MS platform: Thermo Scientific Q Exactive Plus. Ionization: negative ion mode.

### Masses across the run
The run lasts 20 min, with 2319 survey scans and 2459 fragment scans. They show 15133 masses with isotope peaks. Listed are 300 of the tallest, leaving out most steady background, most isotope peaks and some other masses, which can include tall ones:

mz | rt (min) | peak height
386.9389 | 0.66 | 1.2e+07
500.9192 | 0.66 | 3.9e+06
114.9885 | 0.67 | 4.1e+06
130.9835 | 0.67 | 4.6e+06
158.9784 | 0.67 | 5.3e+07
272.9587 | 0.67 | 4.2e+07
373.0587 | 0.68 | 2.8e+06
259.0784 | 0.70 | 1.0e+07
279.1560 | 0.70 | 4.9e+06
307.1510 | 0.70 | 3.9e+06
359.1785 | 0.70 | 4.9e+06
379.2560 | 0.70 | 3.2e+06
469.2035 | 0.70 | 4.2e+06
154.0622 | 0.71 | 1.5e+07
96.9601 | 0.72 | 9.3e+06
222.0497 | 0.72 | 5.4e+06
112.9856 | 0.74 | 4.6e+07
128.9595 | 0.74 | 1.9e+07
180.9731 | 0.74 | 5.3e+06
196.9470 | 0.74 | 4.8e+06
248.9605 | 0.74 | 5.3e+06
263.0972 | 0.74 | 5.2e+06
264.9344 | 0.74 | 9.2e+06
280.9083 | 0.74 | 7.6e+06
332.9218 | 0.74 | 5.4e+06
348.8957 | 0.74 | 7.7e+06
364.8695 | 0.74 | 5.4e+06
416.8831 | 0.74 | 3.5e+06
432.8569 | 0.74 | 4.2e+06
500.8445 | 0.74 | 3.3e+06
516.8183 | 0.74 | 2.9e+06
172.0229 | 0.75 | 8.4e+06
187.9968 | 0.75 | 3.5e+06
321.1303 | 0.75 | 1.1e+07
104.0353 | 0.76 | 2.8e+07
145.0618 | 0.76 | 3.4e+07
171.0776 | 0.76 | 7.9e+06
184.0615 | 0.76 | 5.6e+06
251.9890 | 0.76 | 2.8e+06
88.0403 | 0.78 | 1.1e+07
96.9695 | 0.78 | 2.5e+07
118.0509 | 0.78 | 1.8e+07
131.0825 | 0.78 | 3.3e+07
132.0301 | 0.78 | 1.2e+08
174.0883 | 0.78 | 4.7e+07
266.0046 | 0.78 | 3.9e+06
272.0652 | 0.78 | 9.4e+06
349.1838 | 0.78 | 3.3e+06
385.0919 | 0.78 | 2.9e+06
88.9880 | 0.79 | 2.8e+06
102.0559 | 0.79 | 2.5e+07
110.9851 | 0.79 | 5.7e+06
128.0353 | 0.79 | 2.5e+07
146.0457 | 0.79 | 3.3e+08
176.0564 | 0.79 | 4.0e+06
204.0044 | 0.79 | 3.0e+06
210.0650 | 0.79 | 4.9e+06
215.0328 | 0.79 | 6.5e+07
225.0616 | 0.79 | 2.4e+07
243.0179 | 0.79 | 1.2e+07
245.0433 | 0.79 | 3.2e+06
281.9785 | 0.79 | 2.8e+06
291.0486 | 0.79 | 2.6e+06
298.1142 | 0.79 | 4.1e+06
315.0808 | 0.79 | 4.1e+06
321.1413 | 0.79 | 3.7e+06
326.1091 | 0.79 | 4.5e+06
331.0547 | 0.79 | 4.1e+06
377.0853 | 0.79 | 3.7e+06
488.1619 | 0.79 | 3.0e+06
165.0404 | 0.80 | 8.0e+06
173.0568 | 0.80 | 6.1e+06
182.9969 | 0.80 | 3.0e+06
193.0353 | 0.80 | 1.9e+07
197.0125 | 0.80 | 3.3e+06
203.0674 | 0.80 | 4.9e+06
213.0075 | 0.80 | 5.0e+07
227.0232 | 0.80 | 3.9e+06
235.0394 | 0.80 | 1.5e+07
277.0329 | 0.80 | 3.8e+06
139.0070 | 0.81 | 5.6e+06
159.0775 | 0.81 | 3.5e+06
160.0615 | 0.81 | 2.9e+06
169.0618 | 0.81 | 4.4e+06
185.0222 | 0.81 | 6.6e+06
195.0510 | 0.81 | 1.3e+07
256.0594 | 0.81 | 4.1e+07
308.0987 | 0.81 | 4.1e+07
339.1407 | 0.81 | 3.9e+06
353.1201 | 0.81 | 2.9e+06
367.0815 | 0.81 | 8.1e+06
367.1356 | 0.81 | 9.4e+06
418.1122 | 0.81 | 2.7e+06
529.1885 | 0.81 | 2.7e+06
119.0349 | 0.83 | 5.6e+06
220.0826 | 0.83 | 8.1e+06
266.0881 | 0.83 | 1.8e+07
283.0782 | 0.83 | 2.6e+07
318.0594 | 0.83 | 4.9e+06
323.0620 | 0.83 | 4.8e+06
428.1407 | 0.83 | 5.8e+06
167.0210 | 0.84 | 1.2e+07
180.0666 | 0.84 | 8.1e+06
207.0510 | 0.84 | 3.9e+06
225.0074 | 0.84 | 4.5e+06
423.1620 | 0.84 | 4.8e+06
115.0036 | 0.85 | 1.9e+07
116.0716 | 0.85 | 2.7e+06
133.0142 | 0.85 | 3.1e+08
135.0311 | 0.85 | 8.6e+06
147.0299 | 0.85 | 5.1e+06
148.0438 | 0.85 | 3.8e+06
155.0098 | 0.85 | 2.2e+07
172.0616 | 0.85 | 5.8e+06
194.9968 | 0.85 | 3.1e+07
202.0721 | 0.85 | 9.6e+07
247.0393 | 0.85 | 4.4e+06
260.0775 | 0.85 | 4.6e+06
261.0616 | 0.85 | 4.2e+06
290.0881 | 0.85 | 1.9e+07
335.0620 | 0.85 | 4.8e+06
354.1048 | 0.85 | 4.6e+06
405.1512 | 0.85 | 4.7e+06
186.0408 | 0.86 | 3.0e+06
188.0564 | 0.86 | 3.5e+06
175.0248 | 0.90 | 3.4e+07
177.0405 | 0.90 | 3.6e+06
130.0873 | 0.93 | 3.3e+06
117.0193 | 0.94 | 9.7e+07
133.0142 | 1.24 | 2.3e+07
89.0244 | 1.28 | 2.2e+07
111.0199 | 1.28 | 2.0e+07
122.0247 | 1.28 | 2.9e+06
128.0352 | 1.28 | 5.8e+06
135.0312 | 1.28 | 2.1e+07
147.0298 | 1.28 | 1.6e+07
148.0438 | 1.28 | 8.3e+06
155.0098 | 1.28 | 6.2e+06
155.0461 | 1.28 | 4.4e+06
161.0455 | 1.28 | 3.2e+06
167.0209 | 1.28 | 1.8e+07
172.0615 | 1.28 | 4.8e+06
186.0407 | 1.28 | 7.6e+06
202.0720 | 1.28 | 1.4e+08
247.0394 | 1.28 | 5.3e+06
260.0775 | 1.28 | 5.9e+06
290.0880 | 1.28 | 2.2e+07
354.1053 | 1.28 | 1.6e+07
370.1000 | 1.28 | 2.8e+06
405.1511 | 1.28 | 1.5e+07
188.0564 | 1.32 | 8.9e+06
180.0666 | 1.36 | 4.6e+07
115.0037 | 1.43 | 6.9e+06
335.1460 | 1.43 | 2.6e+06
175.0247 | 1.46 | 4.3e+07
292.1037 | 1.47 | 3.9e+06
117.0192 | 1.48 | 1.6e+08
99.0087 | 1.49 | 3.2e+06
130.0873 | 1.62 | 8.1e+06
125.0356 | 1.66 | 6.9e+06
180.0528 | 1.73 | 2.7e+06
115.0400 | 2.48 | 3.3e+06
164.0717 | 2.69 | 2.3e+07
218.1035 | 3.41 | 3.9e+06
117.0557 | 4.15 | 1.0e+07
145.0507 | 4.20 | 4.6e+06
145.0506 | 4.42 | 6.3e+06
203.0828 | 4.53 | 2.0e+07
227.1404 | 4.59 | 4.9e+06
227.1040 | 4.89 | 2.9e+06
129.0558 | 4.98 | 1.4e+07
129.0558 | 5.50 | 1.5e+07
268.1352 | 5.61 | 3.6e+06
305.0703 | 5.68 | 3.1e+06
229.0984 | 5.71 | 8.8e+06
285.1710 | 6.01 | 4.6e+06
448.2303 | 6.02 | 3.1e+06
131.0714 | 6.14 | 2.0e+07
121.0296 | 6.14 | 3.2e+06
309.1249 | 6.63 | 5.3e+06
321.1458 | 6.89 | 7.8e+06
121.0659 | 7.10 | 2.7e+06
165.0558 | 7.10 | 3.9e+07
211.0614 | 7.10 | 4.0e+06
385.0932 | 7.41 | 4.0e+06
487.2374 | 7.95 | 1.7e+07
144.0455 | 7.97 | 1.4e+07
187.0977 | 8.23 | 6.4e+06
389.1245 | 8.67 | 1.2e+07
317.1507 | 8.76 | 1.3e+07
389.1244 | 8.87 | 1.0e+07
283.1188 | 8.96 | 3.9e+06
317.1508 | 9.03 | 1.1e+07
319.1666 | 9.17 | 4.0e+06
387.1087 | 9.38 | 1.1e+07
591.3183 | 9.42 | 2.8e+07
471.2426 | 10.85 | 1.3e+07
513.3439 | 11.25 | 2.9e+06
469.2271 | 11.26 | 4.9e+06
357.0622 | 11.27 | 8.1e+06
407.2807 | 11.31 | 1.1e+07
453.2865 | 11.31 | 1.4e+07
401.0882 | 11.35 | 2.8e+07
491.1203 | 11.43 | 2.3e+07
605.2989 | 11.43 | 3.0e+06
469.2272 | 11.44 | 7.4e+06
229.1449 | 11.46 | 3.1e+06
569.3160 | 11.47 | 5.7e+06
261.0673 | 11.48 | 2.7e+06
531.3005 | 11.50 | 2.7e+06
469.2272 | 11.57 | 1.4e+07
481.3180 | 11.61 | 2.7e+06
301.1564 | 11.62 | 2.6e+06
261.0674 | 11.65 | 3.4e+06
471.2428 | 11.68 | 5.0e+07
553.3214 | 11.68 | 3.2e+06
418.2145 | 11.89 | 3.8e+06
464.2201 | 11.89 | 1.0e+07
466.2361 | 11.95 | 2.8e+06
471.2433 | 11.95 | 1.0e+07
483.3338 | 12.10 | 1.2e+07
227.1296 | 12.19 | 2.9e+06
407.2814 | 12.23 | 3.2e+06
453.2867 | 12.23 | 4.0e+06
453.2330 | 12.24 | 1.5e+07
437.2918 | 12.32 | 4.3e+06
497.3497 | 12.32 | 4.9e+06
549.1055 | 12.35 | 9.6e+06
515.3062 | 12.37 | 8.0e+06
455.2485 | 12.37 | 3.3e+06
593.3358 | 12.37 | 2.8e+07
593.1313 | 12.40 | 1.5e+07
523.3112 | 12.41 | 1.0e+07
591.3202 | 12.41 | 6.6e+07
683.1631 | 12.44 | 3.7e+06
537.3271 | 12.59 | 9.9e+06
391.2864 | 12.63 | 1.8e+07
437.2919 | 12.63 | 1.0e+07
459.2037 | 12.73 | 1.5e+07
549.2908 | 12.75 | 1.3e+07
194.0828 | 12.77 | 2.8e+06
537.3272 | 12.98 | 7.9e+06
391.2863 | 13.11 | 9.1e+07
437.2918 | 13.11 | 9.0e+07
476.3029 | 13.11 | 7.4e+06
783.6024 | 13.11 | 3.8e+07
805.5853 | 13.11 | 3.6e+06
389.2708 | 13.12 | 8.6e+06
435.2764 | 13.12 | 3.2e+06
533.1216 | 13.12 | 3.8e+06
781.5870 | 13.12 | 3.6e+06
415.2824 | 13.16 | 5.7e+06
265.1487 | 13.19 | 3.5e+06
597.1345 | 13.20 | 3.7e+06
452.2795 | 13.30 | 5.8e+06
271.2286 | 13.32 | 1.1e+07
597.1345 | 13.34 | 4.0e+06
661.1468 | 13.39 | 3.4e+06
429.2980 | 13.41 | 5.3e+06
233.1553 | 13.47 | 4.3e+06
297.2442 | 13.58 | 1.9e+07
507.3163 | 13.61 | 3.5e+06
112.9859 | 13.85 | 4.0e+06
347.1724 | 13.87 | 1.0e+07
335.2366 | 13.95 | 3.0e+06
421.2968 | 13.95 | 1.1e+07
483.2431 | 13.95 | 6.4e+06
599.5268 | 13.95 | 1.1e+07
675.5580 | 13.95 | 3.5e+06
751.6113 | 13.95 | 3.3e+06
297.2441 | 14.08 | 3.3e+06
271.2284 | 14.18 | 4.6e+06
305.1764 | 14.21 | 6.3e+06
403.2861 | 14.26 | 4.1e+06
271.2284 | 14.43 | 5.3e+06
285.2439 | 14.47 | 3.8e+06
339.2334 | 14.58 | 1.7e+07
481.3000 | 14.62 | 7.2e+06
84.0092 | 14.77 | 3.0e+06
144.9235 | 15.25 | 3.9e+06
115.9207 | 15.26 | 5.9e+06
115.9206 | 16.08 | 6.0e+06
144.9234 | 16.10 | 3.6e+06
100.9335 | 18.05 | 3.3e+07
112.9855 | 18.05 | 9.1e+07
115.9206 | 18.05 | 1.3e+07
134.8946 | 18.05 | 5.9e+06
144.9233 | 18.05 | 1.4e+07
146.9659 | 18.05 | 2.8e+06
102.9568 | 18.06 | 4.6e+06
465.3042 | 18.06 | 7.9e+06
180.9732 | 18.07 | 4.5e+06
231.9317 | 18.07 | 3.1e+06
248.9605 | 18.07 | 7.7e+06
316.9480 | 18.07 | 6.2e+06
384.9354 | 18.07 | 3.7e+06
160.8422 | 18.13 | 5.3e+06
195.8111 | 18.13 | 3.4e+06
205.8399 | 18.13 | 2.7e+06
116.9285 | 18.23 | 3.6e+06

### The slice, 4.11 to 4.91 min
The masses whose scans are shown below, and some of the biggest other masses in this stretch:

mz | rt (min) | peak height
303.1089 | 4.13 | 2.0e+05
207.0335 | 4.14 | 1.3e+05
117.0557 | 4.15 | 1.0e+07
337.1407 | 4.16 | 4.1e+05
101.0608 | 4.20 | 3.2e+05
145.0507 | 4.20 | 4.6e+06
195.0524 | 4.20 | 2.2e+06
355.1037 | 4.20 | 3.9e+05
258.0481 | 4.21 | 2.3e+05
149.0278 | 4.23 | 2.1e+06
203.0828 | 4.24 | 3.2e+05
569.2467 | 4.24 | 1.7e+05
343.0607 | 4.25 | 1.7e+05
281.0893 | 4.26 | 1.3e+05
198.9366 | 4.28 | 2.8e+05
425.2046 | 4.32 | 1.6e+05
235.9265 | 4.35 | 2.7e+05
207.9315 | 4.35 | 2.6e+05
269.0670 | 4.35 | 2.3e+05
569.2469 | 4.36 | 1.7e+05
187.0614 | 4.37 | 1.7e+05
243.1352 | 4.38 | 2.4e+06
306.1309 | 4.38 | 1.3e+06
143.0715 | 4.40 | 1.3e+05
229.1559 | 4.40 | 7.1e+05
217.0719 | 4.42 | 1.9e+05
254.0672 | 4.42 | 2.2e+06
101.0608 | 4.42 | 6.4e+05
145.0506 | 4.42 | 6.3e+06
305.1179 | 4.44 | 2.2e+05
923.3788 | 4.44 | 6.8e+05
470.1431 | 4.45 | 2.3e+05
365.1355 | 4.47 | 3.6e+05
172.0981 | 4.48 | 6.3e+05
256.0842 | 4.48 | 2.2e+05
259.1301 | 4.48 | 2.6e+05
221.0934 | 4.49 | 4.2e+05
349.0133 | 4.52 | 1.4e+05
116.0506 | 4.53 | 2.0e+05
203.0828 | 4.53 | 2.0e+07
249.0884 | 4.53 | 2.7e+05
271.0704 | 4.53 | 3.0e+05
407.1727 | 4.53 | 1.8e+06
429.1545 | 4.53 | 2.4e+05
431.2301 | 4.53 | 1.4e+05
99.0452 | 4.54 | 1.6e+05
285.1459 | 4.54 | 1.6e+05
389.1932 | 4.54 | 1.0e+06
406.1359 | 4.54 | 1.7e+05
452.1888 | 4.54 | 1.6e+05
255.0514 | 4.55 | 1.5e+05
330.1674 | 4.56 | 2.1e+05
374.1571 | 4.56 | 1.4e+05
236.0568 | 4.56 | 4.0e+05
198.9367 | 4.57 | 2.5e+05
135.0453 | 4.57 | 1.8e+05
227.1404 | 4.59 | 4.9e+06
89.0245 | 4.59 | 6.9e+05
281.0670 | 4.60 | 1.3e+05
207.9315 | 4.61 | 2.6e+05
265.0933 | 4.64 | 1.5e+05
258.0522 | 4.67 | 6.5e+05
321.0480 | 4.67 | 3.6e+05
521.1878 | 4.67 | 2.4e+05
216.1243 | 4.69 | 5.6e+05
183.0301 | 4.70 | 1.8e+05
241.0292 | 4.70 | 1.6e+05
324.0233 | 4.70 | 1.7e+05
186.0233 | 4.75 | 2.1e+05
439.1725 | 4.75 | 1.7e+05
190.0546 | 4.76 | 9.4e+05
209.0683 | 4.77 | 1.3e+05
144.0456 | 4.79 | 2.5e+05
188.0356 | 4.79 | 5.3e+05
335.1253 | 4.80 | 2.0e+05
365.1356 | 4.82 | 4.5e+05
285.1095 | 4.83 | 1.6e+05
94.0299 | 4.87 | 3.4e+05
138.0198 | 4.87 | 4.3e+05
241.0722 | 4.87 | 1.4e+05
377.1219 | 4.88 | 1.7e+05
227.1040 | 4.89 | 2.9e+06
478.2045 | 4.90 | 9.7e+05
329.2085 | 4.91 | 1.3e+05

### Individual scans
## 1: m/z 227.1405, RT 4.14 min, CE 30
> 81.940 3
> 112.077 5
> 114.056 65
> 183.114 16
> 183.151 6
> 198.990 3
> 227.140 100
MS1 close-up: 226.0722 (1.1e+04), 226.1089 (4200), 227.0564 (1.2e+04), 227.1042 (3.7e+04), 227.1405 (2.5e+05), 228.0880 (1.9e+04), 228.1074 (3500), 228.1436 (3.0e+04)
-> Likely Leucylproline, CC(C)CC(N)C(=O)N1CCCC1C(=O)O or a close isomer (C11H20N2O3, [M-H]-). Confidence 0.73. Likely class: Carboxylic acids and derivatives.
Annotated peaks: 227.140 precursor; 183.151 C10H19N2O- (loss of CO2); 183.114 C9H15N2O2- (loss of C2H4O); 114.056 C5H8NO2-; 112.077 C6H10NO-

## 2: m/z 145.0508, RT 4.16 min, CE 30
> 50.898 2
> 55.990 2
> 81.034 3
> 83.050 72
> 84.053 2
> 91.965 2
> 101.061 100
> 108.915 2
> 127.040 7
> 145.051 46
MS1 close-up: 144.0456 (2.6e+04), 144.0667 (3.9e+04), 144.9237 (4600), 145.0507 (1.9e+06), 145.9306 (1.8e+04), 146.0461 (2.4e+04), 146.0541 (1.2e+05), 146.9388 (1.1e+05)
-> The ion is C6H9O4-. Confidence 1.00. Likely class: Fatty Acyls.
Annotated peaks: 145.051 precursor; 127.040 C6H7O3- (loss of H2O); 101.061 C5H9O2- (loss of CO2); 83.050 C5H7O- (loss of CH2O3)

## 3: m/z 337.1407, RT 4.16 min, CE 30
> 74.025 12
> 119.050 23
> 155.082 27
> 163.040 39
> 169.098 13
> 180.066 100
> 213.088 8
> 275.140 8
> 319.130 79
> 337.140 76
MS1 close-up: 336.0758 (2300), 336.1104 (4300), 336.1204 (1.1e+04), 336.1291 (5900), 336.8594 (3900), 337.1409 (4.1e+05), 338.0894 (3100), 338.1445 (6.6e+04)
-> C16H21N2O6-; most likely C16H22N2O6 as [M-H]-. No structure assigned. Confidence 1.00. Likely class: Carboxylic acids and derivatives.
Annotated peaks: 337.140 precursor; 319.130 C16H19N2O5- (loss of H2O); 275.140 C15H19N2O3- (loss of CH2O3); 213.088 C9H13N2O4-; 180.066 C9H10NO3-; 169.098 C8H13N2O2-; 163.040 C9H7O3-; 155.082 C7H11N2O2-; 119.050 C8H7O-; 74.025 C2H4NO2-

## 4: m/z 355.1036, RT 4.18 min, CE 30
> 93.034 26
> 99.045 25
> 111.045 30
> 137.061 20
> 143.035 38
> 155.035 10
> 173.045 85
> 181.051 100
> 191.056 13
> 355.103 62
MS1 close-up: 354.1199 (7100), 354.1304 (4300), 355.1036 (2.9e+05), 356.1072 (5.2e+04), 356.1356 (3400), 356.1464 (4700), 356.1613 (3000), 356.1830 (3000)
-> The ion is C16H19O9-. Confidence 1.00. Likely class: Organooxygen compounds.
Annotated peaks: 355.103 precursor; 191.056 C7H11O6-; 181.051 C9H9O4-; 173.045 C7H9O5-; 155.035 C7H7O4-; 143.035 C6H7O4-; 137.061 C8H9O2-; 111.045 C6H7O2-; 99.045 C5H7O2-; 93.034 C6H5O-

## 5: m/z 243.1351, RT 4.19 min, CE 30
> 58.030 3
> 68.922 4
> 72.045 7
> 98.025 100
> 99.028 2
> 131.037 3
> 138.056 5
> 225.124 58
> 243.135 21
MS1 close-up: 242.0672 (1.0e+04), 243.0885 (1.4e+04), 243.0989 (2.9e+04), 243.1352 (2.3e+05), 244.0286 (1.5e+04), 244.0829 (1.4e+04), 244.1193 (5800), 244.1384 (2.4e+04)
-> C11H19N2O4-; most likely C11H20N2O4 as [M-H]-. No structure assigned. Confidence 0.99.
Ranked candidates for C11H20N2O4 [M-H]-: 4-(3-morpholin-4-ylpropylamino)-4-oxobutanoic acid, O=C(O)CCC(=O)NCCCN1CCOCC1, p=23%; CC(=O)NCCCCCNC(=O)CCC(=O)O (in silico), p=3%; other, p=74%
Annotated peaks: 243.135 precursor; 225.124 C11H17N2O3- (loss of H2O); 138.056 C7H8NO2-; 98.025 C4H4NO2-; 72.045 C3H6NO-

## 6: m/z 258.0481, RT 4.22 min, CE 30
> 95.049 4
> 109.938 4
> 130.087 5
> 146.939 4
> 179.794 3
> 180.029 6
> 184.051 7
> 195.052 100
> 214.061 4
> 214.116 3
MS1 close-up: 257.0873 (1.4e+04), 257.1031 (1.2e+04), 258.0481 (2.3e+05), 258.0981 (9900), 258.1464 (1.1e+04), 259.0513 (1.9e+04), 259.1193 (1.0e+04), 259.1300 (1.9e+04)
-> Formula: undetermined. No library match.

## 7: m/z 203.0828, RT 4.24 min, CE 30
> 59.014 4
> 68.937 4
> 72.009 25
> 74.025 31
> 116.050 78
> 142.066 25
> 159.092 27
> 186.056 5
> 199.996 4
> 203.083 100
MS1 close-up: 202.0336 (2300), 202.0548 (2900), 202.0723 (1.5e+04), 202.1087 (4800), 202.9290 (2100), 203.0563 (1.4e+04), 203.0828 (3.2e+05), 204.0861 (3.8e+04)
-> [M-H]-, C11H12N2O2, NC(Cc1c[nH]c2ccccc12)C(=O)O, Tryptophan [level 2]. Compound class: Indoles and derivatives.
Annotated peaks: 203.083 precursor; 186.056 C11H8NO2- (loss of NH3); 159.092 C10H11N2- (loss of CO2); 142.066 C10H8N- (loss of CH3NO2); 116.050 C8H6N- (*c1c[nH]c2ccccc12); 74.025 C2H4NO2- glycinate; 72.009 C2H2NO2-

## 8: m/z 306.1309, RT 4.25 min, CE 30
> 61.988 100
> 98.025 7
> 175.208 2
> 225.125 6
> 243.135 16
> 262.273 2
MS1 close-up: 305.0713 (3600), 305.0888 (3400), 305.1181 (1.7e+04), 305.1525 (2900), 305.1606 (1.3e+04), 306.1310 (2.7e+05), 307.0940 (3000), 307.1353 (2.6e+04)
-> Appears at about the same time as scan 5, and together they fit one molecule, C11H20N2O4, as [M-H]- there and [M+NO3]- here. That would make the ion C11H20N3O7-.
Annotated peaks: 98.025 C4H4NO2-

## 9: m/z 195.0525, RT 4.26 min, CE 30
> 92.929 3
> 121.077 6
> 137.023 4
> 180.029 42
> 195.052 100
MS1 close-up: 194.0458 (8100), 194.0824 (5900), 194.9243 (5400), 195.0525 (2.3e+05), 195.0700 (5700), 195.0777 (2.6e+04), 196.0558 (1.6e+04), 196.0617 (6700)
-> C7H7N4O3-; most likely C7H8N4O3 as [M-H]-. No structure assigned. Confidence 0.98. Likely class: Imidazopyrimidines.
Ranked candidates for C7H8N4O3 [M-H]-: 1,3-dimethyluric acid, Cn1c(=O)c2[nH]c(=O)[nH]c2n(C)c1=O, p=41%; 1,7-dimethyluric acid, Cn1c(=O)[nH]c2[nH]c(=O)n(C)c2c1=O, p=22%; 6,8-dihydroxy-3,7-dimethylpurin-2-one, Cn1c(=O)[nH]c(=O)c2c1[nH]c(=O)n2C, p=11%; other, p=26%
Annotated peaks: 195.052 precursor; 180.029 C6H4N4O3-•

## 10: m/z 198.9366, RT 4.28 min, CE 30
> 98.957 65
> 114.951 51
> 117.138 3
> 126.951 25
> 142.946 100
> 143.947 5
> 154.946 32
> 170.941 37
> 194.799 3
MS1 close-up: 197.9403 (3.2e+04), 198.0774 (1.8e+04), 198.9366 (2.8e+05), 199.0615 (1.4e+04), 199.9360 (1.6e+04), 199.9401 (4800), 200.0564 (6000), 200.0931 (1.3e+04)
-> Likely inorganic or metal-containing ion. Confidence 0.80.

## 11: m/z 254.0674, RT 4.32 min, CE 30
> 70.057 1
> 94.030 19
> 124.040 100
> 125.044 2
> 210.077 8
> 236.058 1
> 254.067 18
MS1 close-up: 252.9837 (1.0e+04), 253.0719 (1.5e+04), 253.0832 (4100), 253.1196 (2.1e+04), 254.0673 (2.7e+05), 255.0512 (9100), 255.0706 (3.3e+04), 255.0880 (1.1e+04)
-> C11H12NO6-; most likely C11H13NO6 as [M-H]-. No structure assigned. Confidence 0.98.
Ranked candidates for C11H13NO6 [M-H]-: O=Cc1ccc(CO)n1C(CCC(=O)O)C(=O)O (in silico), p=19%; 2-(3-hydroxy-2-methyl-4-oxo-1-pyridinyl)pentanedioic acid, Cc1c(O)c(=O)ccn1C(CCC(=O)O)C(=O)O, p=3%; other, p=78%
Annotated peaks: 254.067 precursor; 210.077 C10H12NO4- (loss of CO2); 124.040 C6H6NO2-; 94.030 C5H4NO-

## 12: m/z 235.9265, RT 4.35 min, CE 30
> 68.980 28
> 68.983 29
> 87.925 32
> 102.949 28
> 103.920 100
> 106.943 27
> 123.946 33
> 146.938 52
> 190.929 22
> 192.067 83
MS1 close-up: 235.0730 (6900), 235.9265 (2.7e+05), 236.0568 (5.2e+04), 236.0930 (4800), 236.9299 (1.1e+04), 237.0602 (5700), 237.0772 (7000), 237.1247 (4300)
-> Likely inorganic or metal-containing ion. Confidence 0.80.

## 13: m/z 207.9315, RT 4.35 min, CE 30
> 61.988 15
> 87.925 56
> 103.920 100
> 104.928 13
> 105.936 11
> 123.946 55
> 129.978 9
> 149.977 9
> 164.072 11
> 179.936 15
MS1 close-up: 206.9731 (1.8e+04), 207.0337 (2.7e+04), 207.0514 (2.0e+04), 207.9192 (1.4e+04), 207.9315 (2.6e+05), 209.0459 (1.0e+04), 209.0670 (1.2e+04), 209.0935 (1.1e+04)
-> Likely inorganic or metal-containing ion. Confidence 0.80.

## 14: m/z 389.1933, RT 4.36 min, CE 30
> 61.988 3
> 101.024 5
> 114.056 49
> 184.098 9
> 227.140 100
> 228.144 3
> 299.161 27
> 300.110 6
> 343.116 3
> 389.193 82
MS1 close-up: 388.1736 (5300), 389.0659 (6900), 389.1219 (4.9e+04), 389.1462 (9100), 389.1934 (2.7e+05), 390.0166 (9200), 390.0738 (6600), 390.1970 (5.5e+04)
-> C17H29N2O8-; most likely C17H30N2O8 as [M-H]-. No structure assigned. Confidence 0.98. Likely class: Carboxylic acids and derivatives.
Ranked candidates for C17H30N2O8 [M-H]-: CC(C)CC(NCC(=O)C(O)C(O)C(O)CO)C(=O)N1CCCC1C(=O)O (in silico), p=14%; other, p=86%
Annotated peaks: 389.193 precursor; 299.161 C14H23N2O5- (loss of C3H6O3); 227.140 C11H19N2O3-; 184.098 C9H14NO3-; 114.056 C5H8NO2-; 101.024 C4H5O3-

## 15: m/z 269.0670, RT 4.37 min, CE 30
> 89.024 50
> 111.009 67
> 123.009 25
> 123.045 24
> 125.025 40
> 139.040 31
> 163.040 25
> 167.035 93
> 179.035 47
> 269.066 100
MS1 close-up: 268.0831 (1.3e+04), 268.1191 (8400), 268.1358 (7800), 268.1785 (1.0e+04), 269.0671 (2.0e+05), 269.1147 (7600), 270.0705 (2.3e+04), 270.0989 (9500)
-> C12H13O7-; most likely C12H14O7 as [M-H]-. No structure assigned. Confidence 0.85.
Annotated peaks: 269.066 precursor; 179.035 C9H7O4- (loss of C3H6O3); 167.035 C8H7O4-; 163.040 C9H7O3-; 139.040 C7H7O3-; 125.025 C6H5O3-; 123.045 C7H7O2-; 111.009 C5H3O3-; 89.024 C3H5O3-

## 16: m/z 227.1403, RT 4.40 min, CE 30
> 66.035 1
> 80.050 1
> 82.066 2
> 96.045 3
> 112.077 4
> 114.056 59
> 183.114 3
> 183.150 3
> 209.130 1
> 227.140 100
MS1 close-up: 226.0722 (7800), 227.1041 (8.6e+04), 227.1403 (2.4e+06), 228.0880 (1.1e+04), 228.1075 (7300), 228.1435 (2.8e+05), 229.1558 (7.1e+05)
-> The ion is C11H19N2O3-. Confidence 1.00. Likely class: Carboxylic acids and derivatives.
Annotated peaks: 227.140 precursor; 183.150 C10H19N2O- (loss of CO2); 183.114 C9H15N2O2- (loss of C2H4O); 114.056 C5H8NO2-; 112.077 C6H10NO-; 96.045 C5H6NO-; 82.066 C5H8N-

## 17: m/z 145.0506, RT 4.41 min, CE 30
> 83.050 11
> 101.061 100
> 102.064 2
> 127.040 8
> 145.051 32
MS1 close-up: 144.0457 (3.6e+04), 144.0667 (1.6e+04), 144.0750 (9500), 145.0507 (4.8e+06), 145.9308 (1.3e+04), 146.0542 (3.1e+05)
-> The ion is C6H9O4-. Confidence 1.00. Likely class: Fatty Acyls.
Annotated peaks: 145.051 precursor; 127.040 C6H7O3- (loss of H2O); 101.061 C5H9O2- (loss of CO2); 83.050 C5H7O- (loss of CH2O3)

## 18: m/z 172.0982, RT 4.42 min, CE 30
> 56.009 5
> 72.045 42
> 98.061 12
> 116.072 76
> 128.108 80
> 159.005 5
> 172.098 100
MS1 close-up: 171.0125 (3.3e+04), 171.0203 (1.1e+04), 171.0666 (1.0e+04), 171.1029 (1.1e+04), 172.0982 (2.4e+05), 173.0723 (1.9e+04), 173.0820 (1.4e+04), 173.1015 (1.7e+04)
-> The ion is C8H14NO3-. Confidence 1.00.
Annotated peaks: 172.098 precursor; 128.108 C7H14NO- (loss of CO2); 116.072 C5H10NO2- (loss of C3H4O); 98.061 C5H8NO- (loss of C3H6O2); 72.045 C3H6NO-

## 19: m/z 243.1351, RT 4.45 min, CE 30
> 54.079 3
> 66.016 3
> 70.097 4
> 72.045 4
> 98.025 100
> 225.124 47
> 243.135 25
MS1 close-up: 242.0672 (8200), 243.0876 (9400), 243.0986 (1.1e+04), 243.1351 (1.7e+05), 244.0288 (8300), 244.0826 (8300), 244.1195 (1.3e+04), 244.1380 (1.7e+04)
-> C11H19N2O4-; most likely C11H20N2O4 as [M-H]-. No structure assigned. Confidence 0.99.
Ranked candidates for C11H20N2O4 [M-H]-: 4-(3-morpholin-4-ylpropylamino)-4-oxobutanoic acid, O=C(O)CCC(=O)NCCCN1CCOCC1, p=23%; CC(=O)NCCCCCNC(=O)CCC(=O)O (in silico), p=3%; other, p=74%
Annotated peaks: 243.135 precursor; 225.124 C11H17N2O3- (loss of H2O); 98.025 C4H4NO2-

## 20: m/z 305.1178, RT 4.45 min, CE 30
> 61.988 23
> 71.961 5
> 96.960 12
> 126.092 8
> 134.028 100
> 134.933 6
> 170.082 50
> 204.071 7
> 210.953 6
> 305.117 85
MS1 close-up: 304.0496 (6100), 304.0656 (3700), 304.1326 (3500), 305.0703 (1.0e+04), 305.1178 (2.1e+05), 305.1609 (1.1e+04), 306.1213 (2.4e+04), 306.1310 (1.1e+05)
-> Ion formula probably C12H21N2O5S-. Confidence 0.85.
Annotated peaks: 305.117 precursor; 170.082 C8H12NO3-; 134.028 C4H8NO2S-; 126.092 C7H12NO-; 96.960 HO4S-

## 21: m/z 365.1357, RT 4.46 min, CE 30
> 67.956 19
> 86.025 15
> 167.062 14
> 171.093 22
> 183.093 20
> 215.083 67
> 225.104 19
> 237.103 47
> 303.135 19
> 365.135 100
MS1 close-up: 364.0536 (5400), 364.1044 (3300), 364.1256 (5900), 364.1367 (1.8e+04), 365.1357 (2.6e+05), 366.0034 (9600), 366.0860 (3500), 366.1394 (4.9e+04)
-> The ion is C17H21N2O7-. Confidence 1.00.
Annotated peaks: 365.135 precursor; 303.135 C16H19N2O4- (loss of CH2O3); 237.103 C15H13N2O-; 225.104 C14H13N2O-; 215.083 C12H11N2O2-; 183.093 C12H11N2-; 171.093 C11H11N2-; 167.062 C11H7N2-; 86.025 C3H4NO2-

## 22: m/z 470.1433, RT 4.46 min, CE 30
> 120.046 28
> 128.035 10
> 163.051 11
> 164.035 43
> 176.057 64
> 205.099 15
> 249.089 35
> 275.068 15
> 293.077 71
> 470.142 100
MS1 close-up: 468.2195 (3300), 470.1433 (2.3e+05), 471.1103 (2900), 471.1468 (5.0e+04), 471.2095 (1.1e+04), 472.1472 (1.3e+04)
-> [M-H]- of C20H21N7O7; best candidate, uncertain: 10-Formyldihydrofolate, Nc1nc2c(c(=O)[nH]1)N=C(CN(C=O)c1ccc(C(=O)NC(CCC(=O)O)C(=O)O)cc1)CN2. Confidence 0.55. Likely class: Carboxylic acids and derivatives.
Ranked candidates for C20H21N7O7 [M-H]-: 10-Formyldihydrofolate, Nc1nc2c(c(=O)[nH]1)N=C(CN(C=O)c1ccc(C(=O)NC(CCC(=O)O)C(=O)O)cc1)CN2, p=55%; other, p=45%
Annotated peaks: 470.142 precursor; 293.077 C13H13N2O6-; 205.099 C11H13N2O2-; 176.057 C7H6N5O-; 164.035 C8H6NO3-; 163.051 C8H7N2O2-; 128.035 C5H6NO3-; 120.046 C7H6NO-

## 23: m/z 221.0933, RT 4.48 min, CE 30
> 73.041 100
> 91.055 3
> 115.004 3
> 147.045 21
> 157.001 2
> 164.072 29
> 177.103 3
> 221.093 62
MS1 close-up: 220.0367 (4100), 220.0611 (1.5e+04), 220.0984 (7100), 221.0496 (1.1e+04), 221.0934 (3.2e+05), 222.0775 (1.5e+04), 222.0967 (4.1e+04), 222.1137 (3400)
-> The ion is C11H13N2O3-. Confidence 1.00. Likely class: Carboxylic acids and derivatives.
Annotated peaks: 221.093 precursor; 164.072 C9H10NO2- (loss of C2H3NO); 147.045 C9H7O2- (loss of C2H6N2O); 73.041 C2H5N2O-

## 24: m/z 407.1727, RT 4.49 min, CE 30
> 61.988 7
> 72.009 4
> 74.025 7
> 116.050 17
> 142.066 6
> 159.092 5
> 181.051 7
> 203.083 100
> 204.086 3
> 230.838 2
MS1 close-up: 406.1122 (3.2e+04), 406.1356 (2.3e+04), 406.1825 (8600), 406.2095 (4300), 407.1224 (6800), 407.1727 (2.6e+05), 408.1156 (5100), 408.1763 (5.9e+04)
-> The ion is C22H23N4O4-. Confidence 0.99. Likely class: Carboxylic acids and derivatives.
Annotated peaks: 203.083 C11H11N2O2-; 181.051 C9H9O4-; 159.092 C10H11N2-; 142.066 C10H8N-; 116.050 C8H6N-; 74.025 C2H4NO2-

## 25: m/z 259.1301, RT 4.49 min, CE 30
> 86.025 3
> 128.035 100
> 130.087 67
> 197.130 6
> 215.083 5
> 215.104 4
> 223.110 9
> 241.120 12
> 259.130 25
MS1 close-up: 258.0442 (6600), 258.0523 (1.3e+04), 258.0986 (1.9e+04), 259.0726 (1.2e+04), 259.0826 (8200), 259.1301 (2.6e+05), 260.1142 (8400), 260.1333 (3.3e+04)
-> The ion is C11H19N2O5-. Confidence 1.00. Likely class: Carboxylic acids and derivatives.
Annotated peaks: 259.130 precursor; 241.120 C11H17N2O4- (loss of H2O); 223.110 C11H15N2O3- (loss of 2 H2O); 197.130 C10H17N2O2- (loss of CH2O3); 130.087 C6H12NO2-; 128.035 C5H6NO3-

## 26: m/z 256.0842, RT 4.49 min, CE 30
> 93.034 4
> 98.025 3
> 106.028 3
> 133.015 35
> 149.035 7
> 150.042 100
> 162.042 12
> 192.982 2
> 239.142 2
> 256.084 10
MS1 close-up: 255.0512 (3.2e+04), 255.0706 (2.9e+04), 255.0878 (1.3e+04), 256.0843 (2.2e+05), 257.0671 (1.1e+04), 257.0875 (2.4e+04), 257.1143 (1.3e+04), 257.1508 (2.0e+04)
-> C12H10N5O2-; most likely C12H11N5O2 as [M-H]-. No structure assigned. Confidence 0.84.
Ranked candidates for C12H11N5O2 [M-H]-: 2-amino-9-[(2-hydroxyphenyl)methyl]-1H-purin-6-one, Nc1nc2c(ncn2Cc2ccccc2O)c(=O)[nH]1, p=12%; other, p=88%
Annotated peaks: 256.084 precursor; 162.042 C6H4N5O- (loss of C6H6O); 150.042 C5H4N5O-; 93.034 C6H5O-

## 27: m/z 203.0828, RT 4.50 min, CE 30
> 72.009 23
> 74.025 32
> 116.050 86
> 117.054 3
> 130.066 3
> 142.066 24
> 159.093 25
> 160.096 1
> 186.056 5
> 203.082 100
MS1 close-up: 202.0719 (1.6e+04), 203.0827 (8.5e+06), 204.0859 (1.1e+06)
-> [M-H]-, C11H12N2O2, NC(Cc1c[nH]c2ccccc12)C(=O)O, Tryptophan [level 2]. Compound class: Organoheterocyclic compounds > Indoles and derivatives.
Annotated peaks: 203.082 precursor; 186.056 C11H8NO2- (loss of NH3); 159.093 C10H11N2- (loss of CO2); 142.066 C10H8N- (loss of CH3NO2); 130.066 C9H8N- (*Cc1c[nH]c2ccccc12); 116.050 C8H6N- (*c1c[nH]c2ccccc12); 74.025 C2H4NO2- glycinate; 72.009 C2H2NO2-

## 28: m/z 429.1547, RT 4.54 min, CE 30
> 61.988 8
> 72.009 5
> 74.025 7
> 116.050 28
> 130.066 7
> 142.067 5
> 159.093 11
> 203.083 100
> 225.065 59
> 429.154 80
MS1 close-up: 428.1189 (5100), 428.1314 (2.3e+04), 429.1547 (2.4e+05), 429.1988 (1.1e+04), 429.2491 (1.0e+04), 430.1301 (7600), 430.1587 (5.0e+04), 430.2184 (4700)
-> Elutes with scan 27, and the two masses fit one molecule, C11H12N2O2, as [M-H]- there and [2M+Na-2H]- here. So this ion is probably C22H22N4NaO4-.
Annotated peaks: 429.154 precursor; 225.065 C11H10N2NaO2-; 203.083 C11H11N2O2-; 159.093 C10H11N2-; 142.067 C10H8N-; 130.066 C9H8N-; 116.050 C8H6N-; 74.025 C2H4NO2-; 72.009 C2H2NO2-

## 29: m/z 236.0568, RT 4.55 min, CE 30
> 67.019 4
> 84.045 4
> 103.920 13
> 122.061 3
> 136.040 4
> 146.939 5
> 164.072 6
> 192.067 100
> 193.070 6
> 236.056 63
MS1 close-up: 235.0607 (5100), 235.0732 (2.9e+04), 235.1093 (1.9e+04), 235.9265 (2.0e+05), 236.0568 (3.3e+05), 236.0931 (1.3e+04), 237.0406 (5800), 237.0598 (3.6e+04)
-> C11H10NO5-; most likely C11H11NO5 as [M-H]-. No structure assigned. Confidence 0.97.
Ranked candidates for C11H11NO5 [M-H]-: O=C(CN1C(=O)CCC1C(=O)O)c1ccco1, p=38%; 5-[(2,6-dioxopiperidin-1-yl)methyl]furan-2-carboxylic acid, O=C(O)c1ccc(CN2C(=O)CCCC2=O)o1, p=3%; other, p=59%
Annotated peaks: 236.056 precursor; 192.067 C10H10NO3- (loss of CO2); 164.072 C9H10NO2- (loss of C2O3); 84.045 C4H6NO-; 67.019 C4H3O-

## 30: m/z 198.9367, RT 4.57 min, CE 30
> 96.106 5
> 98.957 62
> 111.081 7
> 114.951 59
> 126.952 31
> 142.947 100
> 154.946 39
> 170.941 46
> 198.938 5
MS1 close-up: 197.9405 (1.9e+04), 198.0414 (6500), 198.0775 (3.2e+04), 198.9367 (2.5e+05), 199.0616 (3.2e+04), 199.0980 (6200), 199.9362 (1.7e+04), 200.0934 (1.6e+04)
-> Likely inorganic or metal-containing ion. Confidence 0.80.

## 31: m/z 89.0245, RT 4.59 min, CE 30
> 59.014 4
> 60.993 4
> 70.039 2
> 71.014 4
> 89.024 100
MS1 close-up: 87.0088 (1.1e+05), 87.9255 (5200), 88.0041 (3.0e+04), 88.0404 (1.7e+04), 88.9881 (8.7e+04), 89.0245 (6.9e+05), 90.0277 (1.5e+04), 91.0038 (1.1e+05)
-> Tentatively Glyceraldehyde, O=CC(O)CO or a related isomer (C3H6O3, [M-H]-). Confidence 0.52.
Ranked candidates for C3H6O3 [M-H]-: Glyceraldehyde, O=CC(O)CO, p=48%; 2-hydroperoxypropanal, CC(C=O)OO, p=7%; 3-methyloxirane-2,2-diol, CC1OC1(O)O, p=4%; other, p=41%
Annotated peaks: 89.024 precursor; 71.014 C3H3O2- (loss of H2O); 60.993 CHO3- (loss of C2H4); 59.014 C2H3O2- (loss of CH2O)

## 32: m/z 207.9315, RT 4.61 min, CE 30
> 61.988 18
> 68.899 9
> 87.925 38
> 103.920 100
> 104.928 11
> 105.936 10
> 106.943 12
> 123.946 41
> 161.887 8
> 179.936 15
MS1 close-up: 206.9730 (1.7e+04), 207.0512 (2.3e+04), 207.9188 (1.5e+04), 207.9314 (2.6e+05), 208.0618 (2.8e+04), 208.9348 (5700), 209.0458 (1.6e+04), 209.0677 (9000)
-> Likely inorganic or metal-containing ion. Confidence 0.80.

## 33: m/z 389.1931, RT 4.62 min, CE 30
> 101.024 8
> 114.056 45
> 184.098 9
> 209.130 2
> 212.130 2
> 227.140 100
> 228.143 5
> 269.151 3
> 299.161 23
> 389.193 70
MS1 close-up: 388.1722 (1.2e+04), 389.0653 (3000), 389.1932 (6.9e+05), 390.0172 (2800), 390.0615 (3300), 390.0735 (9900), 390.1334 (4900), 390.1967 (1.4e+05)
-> C17H29N2O8-; most likely C17H30N2O8 as [M-H]-. No structure assigned. Confidence 0.99. Likely class: Carboxylic acids and derivatives.
Ranked candidates for C17H30N2O8 [M-H]-: CC(C)CC(NCC(=O)C(O)C(O)C(O)CO)C(=O)N1CCCC1C(=O)O (in silico), p=14%; other, p=86%
Annotated peaks: 389.193 precursor; 299.161 C14H23N2O5- (loss of C3H6O3); 227.140 C11H19N2O3-; 184.098 C9H14NO3-; 114.056 C5H8NO2-; 101.024 C4H5O3-

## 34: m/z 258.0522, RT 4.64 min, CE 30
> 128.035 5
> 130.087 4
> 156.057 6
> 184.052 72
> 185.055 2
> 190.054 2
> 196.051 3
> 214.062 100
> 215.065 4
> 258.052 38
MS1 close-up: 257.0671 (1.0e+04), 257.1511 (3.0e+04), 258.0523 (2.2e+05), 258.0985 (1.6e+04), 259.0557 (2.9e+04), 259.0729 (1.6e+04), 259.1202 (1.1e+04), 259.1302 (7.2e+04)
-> The ion is C12H8N3O4-. Confidence 1.00.
Annotated peaks: 258.052 precursor; 214.062 C11H8N3O2- (loss of CO2); 184.052 C10H6N3O- (loss of C2H2O3); 156.057 C9H6N3-

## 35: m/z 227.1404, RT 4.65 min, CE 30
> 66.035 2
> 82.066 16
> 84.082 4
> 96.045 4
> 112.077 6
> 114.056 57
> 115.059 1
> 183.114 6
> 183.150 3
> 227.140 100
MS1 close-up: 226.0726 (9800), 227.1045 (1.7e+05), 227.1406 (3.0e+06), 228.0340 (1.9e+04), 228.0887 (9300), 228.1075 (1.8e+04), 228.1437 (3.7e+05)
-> The ion is C11H19N2O3-. Confidence 1.00. Likely class: Carboxylic acids and derivatives.
Annotated peaks: 227.140 precursor; 183.150 C10H19N2O- (loss of CO2); 183.114 C9H15N2O2- (loss of C2H4O); 114.056 C5H8NO2-; 112.077 C6H10NO-; 96.045 C5H6NO-; 84.082 C5H10N-; 82.066 C5H8N-

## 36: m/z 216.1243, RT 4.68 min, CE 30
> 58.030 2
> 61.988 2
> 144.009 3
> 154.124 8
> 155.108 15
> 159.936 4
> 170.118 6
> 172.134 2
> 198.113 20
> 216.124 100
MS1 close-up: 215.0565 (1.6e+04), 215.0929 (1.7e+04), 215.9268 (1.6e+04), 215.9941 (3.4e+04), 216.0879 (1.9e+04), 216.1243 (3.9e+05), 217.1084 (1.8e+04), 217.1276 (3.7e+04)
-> The ion is C10H18NO4-. Confidence 1.00. Likely class: Carboxylic acids and derivatives.
Annotated peaks: 216.124 precursor; 198.113 C10H16NO3- (loss of H2O); 172.134 C9H18NO2- (loss of CO2); 170.118 C9H16NO2- (loss of CH2O2); 155.108 C9H15O2- (loss of CH3NO2); 154.124 C9H16NO- (loss of CH2O3); 58.030 C2H4NO-

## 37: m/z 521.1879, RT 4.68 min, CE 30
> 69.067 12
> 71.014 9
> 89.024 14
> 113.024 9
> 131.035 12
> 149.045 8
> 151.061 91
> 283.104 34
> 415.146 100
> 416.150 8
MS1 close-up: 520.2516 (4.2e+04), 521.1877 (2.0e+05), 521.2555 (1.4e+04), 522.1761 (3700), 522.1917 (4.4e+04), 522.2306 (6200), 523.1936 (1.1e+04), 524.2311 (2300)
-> Ion formula probably C22H33O14-. Confidence 0.78.
Annotated peaks: 415.146 C15H27O13-; 283.104 C10H19O9-; 151.061 C5H11O5-; 149.045 C5H9O5-; 131.035 C5H7O4-; 113.024 C5H5O3-; 89.024 C3H5O3-; 71.014 C3H3O2-

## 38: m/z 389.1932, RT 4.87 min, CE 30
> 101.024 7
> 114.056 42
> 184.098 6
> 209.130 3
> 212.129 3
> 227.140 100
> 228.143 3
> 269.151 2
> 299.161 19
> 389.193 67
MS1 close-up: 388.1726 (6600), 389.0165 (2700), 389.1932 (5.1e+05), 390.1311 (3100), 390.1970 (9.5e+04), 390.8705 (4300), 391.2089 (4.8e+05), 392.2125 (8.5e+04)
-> C17H29N2O8-; most likely C17H30N2O8 as [M-H]-. No structure assigned. Confidence 0.99. Likely class: Carboxylic acids and derivatives.
Ranked candidates for C17H30N2O8 [M-H]-: CC(C)CC(NCC(=O)C(O)C(O)C(O)CO)C(=O)N1CCCC1C(=O)O (in silico), p=14%; other, p=86%
Annotated peaks: 389.193 precursor; 299.161 C14H23N2O5- (loss of C3H6O3); 227.140 C11H19N2O3-; 184.098 C9H14NO3-; 114.056 C5H8NO2-; 101.024 C4H5O3-

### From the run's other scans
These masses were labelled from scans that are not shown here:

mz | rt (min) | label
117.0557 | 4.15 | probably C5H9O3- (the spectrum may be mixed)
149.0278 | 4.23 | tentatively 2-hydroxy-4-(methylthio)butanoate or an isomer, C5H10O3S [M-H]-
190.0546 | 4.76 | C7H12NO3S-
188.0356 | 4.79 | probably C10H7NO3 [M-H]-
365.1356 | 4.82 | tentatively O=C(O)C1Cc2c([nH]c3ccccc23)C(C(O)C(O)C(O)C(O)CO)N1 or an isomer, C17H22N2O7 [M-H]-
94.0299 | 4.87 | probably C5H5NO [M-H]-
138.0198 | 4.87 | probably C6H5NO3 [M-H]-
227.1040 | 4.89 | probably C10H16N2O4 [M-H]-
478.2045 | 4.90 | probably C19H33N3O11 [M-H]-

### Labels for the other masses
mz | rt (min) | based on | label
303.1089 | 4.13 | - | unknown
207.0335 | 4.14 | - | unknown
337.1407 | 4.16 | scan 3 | probably C16H22N2O6 [M-H]-
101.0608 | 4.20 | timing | probably an in-source fragment of the molecule that gives 145.0507 (C6H9O4-)
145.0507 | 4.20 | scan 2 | C6H9O4-
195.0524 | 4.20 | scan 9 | probably C7H8N4O3 [M-H]-
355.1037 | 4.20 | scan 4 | C16H19O9-
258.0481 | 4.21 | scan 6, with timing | probably [M+NO3]- of the molecule that gives 195.0524 (C7H8N4O3)
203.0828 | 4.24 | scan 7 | putatively Tryptophan, C11H12N2O2 [M-H]-
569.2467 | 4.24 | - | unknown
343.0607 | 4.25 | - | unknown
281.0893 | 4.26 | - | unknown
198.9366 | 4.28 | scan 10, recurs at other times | probably an inorganic or metal-containing ion (perhaps background, or a peak's tail)
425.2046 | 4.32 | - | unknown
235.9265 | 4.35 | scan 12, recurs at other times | probably an inorganic or metal-containing ion (perhaps background, or a peak's tail)
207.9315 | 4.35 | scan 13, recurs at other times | probably an inorganic or metal-containing ion (perhaps background, or a peak's tail)
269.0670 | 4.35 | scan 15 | probably C12H14O7 [M-H]-
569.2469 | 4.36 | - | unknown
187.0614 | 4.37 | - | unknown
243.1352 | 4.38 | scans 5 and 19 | probably C11H20N2O4 [M-H]-
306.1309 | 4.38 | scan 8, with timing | probably [M+NO3]- of the molecule that gives 243.1352 (C11H20N2O4)
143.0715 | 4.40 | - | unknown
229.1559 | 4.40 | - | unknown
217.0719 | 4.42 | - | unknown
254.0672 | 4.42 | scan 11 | probably C11H13NO6 [M-H]-
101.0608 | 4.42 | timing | probably an in-source fragment of the molecule that gives 145.0506 (C6H9O4-)
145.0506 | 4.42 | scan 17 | C6H9O4-
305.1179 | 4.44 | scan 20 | tentatively C12H21N2O5S-
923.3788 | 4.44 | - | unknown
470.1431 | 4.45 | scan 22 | tentatively 10-Formyldihydrofolate, C20H21N7O7 [M-H]-
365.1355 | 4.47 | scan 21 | C17H21N2O7-
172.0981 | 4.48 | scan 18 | C8H14NO3-
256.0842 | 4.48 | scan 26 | probably C12H11N5O2 [M-H]-
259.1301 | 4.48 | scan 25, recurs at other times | C11H19N2O5- (perhaps background, or a peak's tail)
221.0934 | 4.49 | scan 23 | C11H13N2O3-
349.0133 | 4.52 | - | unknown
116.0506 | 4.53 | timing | probably an in-source fragment of the molecule that gives 203.0828 (putatively Tryptophan)
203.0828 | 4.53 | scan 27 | putatively Tryptophan, C11H12N2O2 [M-H]-
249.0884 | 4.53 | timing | probably [M+HCOO]- of the molecule that gives 203.0828 (putatively Tryptophan)
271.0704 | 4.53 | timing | probably [M-H+HCOONa]- of the molecule that gives 203.0828 (putatively Tryptophan)
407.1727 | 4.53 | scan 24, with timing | probably [2M-H]- of the molecule that gives 203.0828 (putatively Tryptophan)
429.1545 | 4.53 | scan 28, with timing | probably [2M+Na-2H]- of the molecule that gives 203.0828 (putatively Tryptophan)
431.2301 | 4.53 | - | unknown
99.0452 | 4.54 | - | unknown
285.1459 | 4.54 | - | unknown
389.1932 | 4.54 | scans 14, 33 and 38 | probably C17H30N2O8 [M-H]-
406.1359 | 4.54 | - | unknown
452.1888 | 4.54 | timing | probably [M+NO3]- of the molecule that gives 389.1932 (C17H30N2O8)
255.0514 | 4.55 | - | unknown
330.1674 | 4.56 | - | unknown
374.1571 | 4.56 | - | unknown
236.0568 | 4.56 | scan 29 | probably C11H11NO5 [M-H]-
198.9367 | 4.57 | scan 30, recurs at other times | probably an inorganic or metal-containing ion (perhaps background, or a peak's tail)
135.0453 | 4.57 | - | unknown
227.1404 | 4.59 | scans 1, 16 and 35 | likely Leucylproline or an isomer, C11H20N2O3 [M-H]-
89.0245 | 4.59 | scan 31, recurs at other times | tentatively Glyceraldehyde or an isomer, C3H6O3 [M-H]- (perhaps background, or a peak's tail)
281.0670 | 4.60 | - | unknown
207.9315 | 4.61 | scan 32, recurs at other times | probably an inorganic or metal-containing ion (perhaps background, or a peak's tail)
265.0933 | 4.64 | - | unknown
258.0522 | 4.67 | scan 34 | C12H8N3O4-
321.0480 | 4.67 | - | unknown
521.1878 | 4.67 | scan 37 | tentatively C22H33O14-
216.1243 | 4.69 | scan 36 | C10H18NO4-
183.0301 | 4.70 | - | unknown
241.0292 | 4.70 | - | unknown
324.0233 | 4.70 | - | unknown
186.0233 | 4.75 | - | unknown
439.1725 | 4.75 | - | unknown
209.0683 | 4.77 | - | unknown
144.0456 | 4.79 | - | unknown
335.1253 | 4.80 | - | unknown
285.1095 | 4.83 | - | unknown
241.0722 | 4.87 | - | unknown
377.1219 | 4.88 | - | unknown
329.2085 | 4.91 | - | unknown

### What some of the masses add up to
- At 4.20 min, 2 masses probably come from one molecule, C7H8N4O3: 195.0524 [M-H]- and 258.0481 [M+NO3]-.
- At 4.38 min, 2 masses probably come from one molecule, C11H20N2O4: 243.1352 [M-H]- and 306.1309 [M+NO3]-.
- At 4.53 min, 6 masses probably come from one molecule, putatively Tryptophan (C11H12N2O2): 203.0828 [M-H]-, 249.0884 [M+HCOO]-, 271.0704 [M-H+HCOONa]-, 407.1727 [2M-H]-, 429.1545 [2M+Na-2H]- and 116.0506 fragment.
- At 4.54 min, 2 masses probably come from one molecule, C17H30N2O8: 389.1932 [M-H]- and 452.1888 [M+NO3]-.